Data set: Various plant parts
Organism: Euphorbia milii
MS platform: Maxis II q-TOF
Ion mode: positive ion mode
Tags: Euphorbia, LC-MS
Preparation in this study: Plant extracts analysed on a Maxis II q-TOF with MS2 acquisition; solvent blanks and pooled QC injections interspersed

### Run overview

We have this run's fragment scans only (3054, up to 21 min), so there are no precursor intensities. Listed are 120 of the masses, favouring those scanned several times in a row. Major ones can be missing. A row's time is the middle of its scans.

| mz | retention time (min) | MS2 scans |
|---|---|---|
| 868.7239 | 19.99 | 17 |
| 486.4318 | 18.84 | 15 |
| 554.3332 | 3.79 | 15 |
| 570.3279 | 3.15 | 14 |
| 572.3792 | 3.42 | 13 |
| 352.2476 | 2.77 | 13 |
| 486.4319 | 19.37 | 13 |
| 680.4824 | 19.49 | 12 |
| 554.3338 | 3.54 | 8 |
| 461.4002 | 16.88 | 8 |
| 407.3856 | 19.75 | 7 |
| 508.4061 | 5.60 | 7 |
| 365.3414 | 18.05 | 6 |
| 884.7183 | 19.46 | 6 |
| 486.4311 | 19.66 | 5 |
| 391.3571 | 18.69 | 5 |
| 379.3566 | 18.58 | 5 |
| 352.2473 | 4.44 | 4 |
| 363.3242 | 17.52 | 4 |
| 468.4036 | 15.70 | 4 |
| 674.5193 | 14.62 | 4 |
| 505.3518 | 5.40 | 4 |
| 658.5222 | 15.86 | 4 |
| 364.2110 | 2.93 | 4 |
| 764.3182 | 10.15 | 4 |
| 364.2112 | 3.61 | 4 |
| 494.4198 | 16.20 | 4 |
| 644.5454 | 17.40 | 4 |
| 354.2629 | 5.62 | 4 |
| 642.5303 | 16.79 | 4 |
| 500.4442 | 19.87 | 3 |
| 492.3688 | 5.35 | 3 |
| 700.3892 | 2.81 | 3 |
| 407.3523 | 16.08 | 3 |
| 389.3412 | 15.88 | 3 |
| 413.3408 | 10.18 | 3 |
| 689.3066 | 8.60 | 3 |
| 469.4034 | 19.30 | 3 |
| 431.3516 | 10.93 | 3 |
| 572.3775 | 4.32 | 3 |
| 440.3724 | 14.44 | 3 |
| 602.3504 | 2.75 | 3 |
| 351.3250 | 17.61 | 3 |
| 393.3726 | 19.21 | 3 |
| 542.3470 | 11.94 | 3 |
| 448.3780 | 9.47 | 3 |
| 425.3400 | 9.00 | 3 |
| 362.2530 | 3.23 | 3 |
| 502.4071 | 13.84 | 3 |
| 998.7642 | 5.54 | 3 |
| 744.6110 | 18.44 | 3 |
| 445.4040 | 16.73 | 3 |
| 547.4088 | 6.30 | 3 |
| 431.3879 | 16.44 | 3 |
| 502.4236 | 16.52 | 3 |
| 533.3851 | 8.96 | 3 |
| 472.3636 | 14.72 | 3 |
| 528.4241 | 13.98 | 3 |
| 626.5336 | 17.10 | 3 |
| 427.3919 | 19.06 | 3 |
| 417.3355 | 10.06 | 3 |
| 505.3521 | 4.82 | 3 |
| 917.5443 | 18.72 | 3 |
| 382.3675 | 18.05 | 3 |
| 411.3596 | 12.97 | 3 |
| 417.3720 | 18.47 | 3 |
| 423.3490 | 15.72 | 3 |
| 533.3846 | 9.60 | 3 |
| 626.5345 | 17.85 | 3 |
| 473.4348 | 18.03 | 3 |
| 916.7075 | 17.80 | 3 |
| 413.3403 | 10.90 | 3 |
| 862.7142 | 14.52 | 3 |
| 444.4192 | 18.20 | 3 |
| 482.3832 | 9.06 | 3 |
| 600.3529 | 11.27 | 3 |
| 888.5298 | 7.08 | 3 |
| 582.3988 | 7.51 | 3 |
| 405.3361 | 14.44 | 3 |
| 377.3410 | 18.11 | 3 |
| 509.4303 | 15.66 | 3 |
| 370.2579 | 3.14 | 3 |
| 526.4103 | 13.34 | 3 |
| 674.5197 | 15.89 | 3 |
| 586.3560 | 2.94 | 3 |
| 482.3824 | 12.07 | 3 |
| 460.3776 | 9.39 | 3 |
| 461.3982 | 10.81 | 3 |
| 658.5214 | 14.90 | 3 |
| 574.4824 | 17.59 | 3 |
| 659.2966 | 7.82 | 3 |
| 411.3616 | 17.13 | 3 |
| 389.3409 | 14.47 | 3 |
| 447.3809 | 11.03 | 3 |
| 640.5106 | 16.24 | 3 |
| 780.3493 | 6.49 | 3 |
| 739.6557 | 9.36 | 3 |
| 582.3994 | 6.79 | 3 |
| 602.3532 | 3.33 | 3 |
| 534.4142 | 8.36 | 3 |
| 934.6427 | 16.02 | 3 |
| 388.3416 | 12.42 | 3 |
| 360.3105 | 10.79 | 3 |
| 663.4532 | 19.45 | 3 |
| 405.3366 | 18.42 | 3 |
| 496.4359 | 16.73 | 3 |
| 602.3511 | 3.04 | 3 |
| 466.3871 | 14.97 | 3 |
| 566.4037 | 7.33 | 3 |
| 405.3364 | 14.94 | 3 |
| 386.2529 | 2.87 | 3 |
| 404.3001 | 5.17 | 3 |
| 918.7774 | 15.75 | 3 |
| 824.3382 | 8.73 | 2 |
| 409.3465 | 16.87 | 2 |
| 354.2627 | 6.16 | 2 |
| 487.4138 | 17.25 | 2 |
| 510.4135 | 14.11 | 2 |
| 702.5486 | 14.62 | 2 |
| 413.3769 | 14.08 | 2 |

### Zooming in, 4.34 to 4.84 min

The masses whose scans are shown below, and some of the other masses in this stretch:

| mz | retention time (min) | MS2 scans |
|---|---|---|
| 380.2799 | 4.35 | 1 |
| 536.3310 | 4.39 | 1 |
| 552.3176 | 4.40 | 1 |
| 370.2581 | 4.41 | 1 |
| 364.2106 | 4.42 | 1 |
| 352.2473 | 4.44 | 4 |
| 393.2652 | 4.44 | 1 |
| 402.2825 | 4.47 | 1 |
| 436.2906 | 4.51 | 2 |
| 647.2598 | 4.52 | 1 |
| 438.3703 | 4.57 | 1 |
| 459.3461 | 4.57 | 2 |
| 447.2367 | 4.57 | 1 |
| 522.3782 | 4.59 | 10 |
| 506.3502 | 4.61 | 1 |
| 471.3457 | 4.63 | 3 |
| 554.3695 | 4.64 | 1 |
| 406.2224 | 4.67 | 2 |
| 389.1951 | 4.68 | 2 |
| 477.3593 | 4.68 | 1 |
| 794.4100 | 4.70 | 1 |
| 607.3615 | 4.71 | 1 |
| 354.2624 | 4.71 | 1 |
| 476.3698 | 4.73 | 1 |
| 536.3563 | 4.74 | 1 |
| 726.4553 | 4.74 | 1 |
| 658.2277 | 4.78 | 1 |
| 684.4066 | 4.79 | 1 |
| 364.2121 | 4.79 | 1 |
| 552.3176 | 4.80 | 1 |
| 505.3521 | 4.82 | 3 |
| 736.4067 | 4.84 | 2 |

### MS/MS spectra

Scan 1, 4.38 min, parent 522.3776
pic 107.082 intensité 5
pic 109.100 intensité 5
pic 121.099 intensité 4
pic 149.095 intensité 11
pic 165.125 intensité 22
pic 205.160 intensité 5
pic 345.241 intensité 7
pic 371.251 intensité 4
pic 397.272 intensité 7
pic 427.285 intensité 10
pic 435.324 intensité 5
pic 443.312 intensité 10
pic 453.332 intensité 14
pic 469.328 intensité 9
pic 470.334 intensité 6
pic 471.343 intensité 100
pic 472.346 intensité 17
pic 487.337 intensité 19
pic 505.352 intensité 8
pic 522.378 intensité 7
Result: Likely formula C30H48O6 ([M+NH4]+, ion C30H52NO6+).

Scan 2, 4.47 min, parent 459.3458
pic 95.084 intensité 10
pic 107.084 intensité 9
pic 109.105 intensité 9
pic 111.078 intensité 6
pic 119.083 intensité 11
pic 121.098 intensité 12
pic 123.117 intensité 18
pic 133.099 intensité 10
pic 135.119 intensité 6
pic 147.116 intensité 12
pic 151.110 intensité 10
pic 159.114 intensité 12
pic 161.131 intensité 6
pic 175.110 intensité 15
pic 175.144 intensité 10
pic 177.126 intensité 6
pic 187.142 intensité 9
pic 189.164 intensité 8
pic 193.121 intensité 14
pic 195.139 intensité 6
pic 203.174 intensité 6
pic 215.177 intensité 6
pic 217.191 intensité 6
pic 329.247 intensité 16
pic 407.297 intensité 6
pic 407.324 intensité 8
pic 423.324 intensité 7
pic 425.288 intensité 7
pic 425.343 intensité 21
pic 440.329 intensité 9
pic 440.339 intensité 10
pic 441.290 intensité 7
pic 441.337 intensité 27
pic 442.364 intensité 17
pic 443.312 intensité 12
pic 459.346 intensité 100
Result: Composition C29H47O4+; not identified further.
Peaks: 95.084: C7H11+; 107.084: C8H11+; 111.078: C7H11O+; 123.117: C9H15+; 147.116: C11H15+; 151.110: C10H15O+; 175.110: C12H15O+; 177.126: C12H17O+; 189.164: C14H21+; 193.121: C12H17O2+; 195.139: C12H19O2+; 215.177: C16H23+; 329.247: C22H33O2+; 407.297: C28H39O2+; 423.324: C29H43O2+; 441.337: C29H45O3+; 443.312: C28H43O4+; 459.346: precursor

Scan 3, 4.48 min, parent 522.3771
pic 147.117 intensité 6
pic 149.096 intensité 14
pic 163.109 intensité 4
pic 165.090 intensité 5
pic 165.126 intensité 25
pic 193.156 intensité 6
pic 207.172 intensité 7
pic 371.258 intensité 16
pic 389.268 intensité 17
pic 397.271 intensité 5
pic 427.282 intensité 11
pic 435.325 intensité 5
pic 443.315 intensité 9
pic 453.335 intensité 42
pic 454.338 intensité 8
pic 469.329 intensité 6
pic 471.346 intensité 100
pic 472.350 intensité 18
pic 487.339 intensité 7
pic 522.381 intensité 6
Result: Likely formula C30H48O6 ([M+NH4]+, ion C30H52NO6+).

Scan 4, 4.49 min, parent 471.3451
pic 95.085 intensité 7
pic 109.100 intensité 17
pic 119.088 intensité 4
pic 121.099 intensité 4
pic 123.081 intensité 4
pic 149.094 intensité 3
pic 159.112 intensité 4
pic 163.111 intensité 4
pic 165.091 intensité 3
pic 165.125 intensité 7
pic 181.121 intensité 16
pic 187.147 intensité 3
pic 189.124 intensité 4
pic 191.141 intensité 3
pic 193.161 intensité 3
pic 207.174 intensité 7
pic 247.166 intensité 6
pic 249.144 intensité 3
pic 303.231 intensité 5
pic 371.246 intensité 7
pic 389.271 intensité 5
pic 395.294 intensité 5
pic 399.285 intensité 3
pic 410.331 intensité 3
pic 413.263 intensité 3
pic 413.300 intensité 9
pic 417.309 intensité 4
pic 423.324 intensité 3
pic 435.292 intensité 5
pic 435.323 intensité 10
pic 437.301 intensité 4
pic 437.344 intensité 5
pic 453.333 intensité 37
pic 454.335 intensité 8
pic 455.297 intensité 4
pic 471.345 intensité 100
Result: Ion formula probably C30H47O4+.
Peaks: 95.085: C7H11+; 109.100: C8H13+; 123.081: C8H11O+; 163.111: C11H15O+; 165.091: C10H13O2+; 165.125: C11H17O+; 181.121: C11H17O2+; 187.147: C14H19+; 191.141: C13H19O+; 207.174: C14H23O+; 247.166: C16H23O2+; 303.231: C20H31O2+; 389.271: C24H37O4+; 395.294: C27H39O2+; 399.285: C26H39O3+; 413.263: C26H37O4+; 413.300: C27H41O3+; 423.324: C29H43O2+; 435.323: C30H43O2+; 437.301: C29H41O3+; 453.333: C30H45O3+; 471.345: precursor

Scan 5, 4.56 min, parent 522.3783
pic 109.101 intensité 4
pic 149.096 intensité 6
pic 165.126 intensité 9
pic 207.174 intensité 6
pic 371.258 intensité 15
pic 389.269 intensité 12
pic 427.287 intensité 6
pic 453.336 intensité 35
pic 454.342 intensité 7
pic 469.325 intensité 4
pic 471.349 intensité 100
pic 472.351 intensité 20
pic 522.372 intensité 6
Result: Likely formula C30H48O6 ([M+NH4]+, ion C30H52NO6+).

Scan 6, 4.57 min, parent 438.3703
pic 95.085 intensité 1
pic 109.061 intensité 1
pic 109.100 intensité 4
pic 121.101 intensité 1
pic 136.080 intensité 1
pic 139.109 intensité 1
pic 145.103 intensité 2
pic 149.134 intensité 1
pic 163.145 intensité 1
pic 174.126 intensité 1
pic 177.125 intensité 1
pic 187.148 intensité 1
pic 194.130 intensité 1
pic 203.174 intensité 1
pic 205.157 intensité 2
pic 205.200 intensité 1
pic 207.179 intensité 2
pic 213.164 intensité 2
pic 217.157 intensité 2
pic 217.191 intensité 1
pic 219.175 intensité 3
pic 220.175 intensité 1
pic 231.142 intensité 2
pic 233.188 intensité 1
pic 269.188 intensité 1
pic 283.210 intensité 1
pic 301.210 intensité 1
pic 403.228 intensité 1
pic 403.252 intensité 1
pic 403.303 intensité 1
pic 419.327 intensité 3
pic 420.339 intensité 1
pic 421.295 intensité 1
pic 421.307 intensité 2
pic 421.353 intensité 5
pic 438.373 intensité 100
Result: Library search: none. No confident formula.

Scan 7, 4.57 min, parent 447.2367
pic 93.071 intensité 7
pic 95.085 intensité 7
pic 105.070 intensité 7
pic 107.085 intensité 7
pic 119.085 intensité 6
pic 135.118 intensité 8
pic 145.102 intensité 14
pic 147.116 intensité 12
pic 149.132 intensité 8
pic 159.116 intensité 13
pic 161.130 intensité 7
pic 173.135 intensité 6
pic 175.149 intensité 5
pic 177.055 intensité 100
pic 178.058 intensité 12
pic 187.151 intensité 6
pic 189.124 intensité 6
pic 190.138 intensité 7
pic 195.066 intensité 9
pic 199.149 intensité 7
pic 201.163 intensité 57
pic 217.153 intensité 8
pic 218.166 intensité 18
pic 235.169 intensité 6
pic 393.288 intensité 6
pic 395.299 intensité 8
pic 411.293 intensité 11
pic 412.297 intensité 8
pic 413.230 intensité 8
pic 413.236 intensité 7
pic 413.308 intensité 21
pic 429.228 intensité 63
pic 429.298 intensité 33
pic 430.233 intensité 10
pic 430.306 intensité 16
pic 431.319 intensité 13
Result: Ion formula probably C25H35O7+.
Peaks: 93.071: C7H9+; 95.085: C7H11+; 105.070: C8H9+; 107.085: C8H11+; 119.085: C9H11+; 135.118: C10H15+; 145.102: C11H13+; 147.116: C11H15+; 159.116: C12H15+; 175.149: C13H19+; 177.055: C10H9O3+; 195.066: C10H11O4+; 199.149: C15H19+; 201.163: C15H21+; 235.169: C15H23O2+; 429.228: C25H33O6+

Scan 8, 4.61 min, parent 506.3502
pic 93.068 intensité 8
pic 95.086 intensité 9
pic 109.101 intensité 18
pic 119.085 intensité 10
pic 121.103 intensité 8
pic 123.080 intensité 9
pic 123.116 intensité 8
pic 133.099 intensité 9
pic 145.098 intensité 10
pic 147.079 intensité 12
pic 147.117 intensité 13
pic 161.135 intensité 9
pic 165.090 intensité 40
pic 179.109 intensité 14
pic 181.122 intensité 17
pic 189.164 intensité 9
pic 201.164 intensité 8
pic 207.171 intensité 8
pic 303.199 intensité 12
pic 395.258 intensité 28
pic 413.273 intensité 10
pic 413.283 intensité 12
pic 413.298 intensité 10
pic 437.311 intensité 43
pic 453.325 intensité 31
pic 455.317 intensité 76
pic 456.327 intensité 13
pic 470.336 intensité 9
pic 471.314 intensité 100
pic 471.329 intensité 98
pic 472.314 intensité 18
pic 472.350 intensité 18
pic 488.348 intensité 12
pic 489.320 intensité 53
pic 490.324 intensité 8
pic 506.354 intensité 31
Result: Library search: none. No confident formula. Mass differences fit NH3 to 489.320, H2O + NH3 to 471.314.

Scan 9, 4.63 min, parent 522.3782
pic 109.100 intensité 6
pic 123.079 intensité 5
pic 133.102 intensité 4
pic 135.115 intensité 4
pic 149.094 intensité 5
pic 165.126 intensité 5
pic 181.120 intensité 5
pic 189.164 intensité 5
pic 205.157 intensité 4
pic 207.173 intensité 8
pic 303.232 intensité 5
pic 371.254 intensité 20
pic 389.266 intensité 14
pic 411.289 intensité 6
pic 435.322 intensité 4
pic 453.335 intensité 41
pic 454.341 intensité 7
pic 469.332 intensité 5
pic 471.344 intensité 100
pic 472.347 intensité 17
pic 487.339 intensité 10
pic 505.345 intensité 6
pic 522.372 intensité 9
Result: Likely formula C30H48O6 ([M+NH4]+, ion C30H52NO6+).

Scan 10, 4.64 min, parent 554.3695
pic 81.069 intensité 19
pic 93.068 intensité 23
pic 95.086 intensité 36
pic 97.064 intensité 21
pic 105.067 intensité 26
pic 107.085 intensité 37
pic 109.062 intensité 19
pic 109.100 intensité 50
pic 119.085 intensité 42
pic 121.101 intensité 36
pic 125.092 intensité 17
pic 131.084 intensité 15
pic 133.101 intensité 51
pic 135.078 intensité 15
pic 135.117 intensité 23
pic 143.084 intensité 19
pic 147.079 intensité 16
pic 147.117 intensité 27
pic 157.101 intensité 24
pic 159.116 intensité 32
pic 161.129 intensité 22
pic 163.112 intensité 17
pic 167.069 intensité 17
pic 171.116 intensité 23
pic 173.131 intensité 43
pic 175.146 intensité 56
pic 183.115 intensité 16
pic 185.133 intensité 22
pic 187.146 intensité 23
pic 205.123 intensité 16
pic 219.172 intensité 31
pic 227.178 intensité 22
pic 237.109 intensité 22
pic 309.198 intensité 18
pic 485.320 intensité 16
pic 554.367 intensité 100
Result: Ion formula probably C30H52NO8+. This scan alone may not settle the call.
Peaks: 81.069: C6H9+; 93.068: C7H9+; 95.086: C7H11+; 97.064: C6H9O+; 107.085: C8H11+; 109.100: C8H13+; 119.085: C9H11+; 131.084: C10H11+; 135.078: C9H11O+; 135.117: C10H15+; 143.084: C11H11+; 147.079: C10H11O+; 147.117: C11H15+; 157.101: C12H13+; 159.116: C12H15+; 163.112: C11H15O+; 167.069: C9H11O3+; 171.116: C13H15+; 173.131: C13H17+; 175.146: C13H19+; 183.115: C14H15+; 185.133: C14H17+; 187.146: C14H19+; 205.123: C13H17O2+; 219.172: C15H23O+; 227.178: C17H23+; 237.109: C13H17O4+; 554.367: precursor
Candidates for C30H48O8 [M+NH4]+, with the chance of each: Pladienolide B, CCC(O)C(C)C1OC1CC(C)C=CC=C(C)C1OC(=O)CC(O)CCC(C)(O)C(OC(C)=O)C=CC1C (0.11); none of these (0.89)

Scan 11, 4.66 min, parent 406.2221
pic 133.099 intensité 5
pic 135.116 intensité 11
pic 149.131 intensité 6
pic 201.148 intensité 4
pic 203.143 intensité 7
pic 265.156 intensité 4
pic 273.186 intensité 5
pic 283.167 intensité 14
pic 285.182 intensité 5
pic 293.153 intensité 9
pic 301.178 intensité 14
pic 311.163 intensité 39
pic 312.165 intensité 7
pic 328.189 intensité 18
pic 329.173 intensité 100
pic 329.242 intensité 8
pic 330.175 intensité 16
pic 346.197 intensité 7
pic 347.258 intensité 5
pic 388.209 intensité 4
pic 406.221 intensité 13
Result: Composition C22H32NO6+; not identified further.
Peaks: 135.116: C10H15+; 201.148: C11H21O3+; 203.143: C14H19O+; 265.156: C19H21O+; 273.186: C18H25O2+; 283.167: C19H23O2+; 285.182: C19H25O2+; 293.153: C20H21O2+; 301.178: C19H25O3+; 311.163: C20H23O3+; 328.189: C20H26NO3+; 329.173: C20H25O4+; 346.197: C20H28NO4+; 388.209: C22H30NO5+; 406.221: precursor

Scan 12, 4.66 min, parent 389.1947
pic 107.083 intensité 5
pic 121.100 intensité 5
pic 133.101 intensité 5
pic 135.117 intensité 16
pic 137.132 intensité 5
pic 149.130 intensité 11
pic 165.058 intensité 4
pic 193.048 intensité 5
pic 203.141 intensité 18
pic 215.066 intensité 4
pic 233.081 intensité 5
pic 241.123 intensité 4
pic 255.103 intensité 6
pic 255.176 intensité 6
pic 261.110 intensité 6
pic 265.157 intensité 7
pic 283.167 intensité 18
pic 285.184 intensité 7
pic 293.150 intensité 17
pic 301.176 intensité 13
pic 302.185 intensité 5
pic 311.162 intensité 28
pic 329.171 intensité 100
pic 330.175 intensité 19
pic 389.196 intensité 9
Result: Likely formula C22H28O6 ([M+H]+, ion C22H29O6+). Likely class: Prenol lipids. This scan alone may not settle the call.
Peaks: 135.117: C10H15+; 137.132: C10H17+; 193.048: C10H9O4+; 203.141: C14H19O+; 233.081: C13H13O4+; 241.123: C16H17O2+; 255.103: C16H15O3+; 255.176: C18H23O+; 261.110: C15H17O4+; 265.157: C19H21O+; 283.167: C19H23O2+; 285.184: C19H25O2+; 293.150: C20H21O2+; 301.176: C19H25O3+; 311.162: C20H23O3+; 329.171: C20H25O4+; 389.196: precursor

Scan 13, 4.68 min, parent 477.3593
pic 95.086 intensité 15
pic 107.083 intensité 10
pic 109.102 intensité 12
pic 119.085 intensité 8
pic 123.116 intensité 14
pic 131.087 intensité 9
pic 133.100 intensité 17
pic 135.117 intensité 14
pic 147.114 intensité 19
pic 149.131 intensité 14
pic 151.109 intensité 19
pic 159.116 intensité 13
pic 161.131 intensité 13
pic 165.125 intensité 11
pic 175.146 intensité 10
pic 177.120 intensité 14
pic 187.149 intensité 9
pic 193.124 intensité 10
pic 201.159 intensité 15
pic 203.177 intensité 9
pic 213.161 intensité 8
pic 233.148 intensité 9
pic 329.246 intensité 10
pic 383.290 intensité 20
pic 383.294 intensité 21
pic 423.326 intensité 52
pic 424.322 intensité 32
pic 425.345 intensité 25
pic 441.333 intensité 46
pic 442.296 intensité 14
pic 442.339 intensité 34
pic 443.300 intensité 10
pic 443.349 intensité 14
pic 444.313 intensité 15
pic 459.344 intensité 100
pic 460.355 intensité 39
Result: Ion formula probably C29H49O5+.
Peaks: 95.086: C7H11+; 109.102: C8H13+; 119.085: C9H11+; 123.116: C9H15+; 135.117: C10H15+; 159.116: C12H15+; 175.146: C13H19+; 187.149: C14H19+; 193.124: C12H17O2+; 203.177: C15H23+; 329.246: C22H33O2+; 383.290: C26H39O2+; 383.294: C26H39O2+; 423.326: C29H43O2+; 441.333: C29H45O3+; 459.344: C29H47O4+

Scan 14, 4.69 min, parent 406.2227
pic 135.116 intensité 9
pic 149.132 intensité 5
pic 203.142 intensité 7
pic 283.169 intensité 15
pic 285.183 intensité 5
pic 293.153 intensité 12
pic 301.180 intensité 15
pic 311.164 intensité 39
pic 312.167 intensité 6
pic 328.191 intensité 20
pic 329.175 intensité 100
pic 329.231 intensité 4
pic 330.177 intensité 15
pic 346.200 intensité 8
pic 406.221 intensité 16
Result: Appears at about the same time as scan 12, and the two masses fit one molecule, C22H28O6, as [M+H]+ there and [M+NH4]+ here. The ion is then C22H32NO6+.
Peaks: 135.116: C10H15+; 203.142: C14H19O+; 283.169: C19H23O2+; 285.183: C19H25O2+; 293.153: C20H21O2+; 301.180: C19H25O3+; 311.164: C20H23O3+; 328.191: C20H26NO3+; 329.175: C20H25O4+; 346.200: C20H28NO4+; 406.221: precursor

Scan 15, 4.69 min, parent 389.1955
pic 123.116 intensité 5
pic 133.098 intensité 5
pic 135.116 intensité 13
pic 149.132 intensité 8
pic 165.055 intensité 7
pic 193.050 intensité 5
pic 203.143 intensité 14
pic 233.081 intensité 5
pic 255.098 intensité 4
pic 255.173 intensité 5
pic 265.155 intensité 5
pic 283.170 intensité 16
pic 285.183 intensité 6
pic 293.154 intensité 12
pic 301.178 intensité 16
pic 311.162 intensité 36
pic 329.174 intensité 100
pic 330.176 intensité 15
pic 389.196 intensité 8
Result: Likely formula C22H28O6 ([M+H]+, ion C22H29O6+). This scan alone may not settle the call.
Peaks: 123.116: C9H15+; 135.116: C10H15+; 165.055: C9H9O3+; 193.050: C10H9O4+; 203.143: C14H19O+; 233.081: C13H13O4+; 255.098: C16H15O3+; 255.173: C18H23O+; 283.170: C19H23O2+; 285.183: C19H25O2+; 293.154: C20H21O2+; 301.178: C19H25O3+; 311.162: C20H23O3+; 329.174: C20H25O4+; 389.196: precursor

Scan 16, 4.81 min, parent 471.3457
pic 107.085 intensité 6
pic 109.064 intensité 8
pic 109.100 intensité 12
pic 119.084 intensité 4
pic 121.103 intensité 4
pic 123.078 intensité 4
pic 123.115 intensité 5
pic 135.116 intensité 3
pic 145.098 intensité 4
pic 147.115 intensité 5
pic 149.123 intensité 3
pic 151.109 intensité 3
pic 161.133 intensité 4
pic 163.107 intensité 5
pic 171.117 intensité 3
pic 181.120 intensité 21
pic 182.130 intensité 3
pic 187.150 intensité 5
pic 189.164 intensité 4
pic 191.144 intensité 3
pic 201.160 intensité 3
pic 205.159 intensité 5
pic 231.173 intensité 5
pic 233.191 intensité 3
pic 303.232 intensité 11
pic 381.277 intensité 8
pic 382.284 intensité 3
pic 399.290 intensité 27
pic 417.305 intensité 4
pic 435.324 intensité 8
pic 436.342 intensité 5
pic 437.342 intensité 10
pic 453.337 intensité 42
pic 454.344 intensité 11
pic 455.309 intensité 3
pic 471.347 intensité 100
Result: Composition C30H47O4+; not identified further.
Peaks: 107.085: C8H11+; 109.064: C7H9O+; 109.100: C8H13+; 119.084: C9H11+; 123.115: C9H15+; 135.116: C10H15+; 147.115: C11H15+; 171.117: C13H15+; 181.120: C11H17O2+; 189.164: C14H21+; 191.144: C13H19O+; 205.159: C14H21O+; 231.173: C16H23O+; 233.191: C16H25O+; 303.232: C20H31O2+; 381.277: C26H37O2+; 399.290: C26H39O3+; 435.324: C30H43O2+; 453.337: C30H45O3+; 471.347: precursor

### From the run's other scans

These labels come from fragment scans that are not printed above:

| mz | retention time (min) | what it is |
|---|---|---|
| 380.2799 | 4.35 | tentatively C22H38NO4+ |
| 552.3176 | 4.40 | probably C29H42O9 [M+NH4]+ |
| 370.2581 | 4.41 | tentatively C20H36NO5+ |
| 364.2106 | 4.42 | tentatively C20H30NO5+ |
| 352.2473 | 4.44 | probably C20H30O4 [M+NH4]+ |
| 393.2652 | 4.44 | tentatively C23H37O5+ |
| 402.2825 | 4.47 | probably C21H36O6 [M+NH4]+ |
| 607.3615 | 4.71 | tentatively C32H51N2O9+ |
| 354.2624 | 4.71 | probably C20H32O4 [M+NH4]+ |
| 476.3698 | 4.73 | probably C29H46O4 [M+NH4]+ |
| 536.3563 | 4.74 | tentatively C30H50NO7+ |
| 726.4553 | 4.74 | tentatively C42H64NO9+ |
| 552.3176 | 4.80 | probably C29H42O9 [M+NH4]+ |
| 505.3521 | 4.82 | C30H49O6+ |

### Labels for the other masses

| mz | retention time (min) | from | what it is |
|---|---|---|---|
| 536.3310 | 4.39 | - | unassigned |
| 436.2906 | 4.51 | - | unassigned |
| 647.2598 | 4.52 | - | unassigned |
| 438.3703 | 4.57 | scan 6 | unassigned |
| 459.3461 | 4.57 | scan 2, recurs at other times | C29H47O4+ (perhaps background, or a peak's tail) |
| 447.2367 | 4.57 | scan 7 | tentatively C25H35O7+ |
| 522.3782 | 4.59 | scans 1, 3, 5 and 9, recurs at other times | probably C30H48O6 [M+NH4]+ (perhaps background, or a peak's tail) |
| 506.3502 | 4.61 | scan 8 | unassigned |
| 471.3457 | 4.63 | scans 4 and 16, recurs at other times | tentatively C30H47O4+ (perhaps background, or a peak's tail) |
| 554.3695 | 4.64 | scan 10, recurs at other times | tentatively C30H52NO8+ (perhaps background, or a peak's tail) |
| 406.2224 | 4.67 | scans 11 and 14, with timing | probably [M+NH4]+ of the molecule that gives 389.1951 (C22H28O6) |
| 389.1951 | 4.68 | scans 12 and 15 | probably C22H28O6 [M+H]+ |
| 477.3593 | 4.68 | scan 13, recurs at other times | tentatively C29H49O5+ (perhaps background, or a peak's tail) |
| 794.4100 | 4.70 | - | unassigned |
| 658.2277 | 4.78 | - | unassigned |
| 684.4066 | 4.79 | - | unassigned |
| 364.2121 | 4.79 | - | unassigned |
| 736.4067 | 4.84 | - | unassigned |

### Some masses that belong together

- At 4.68 min, 2 masses probably come from one molecule, C22H28O6: 389.1951 [M+H]+ and 406.2224 [M+NH4]+.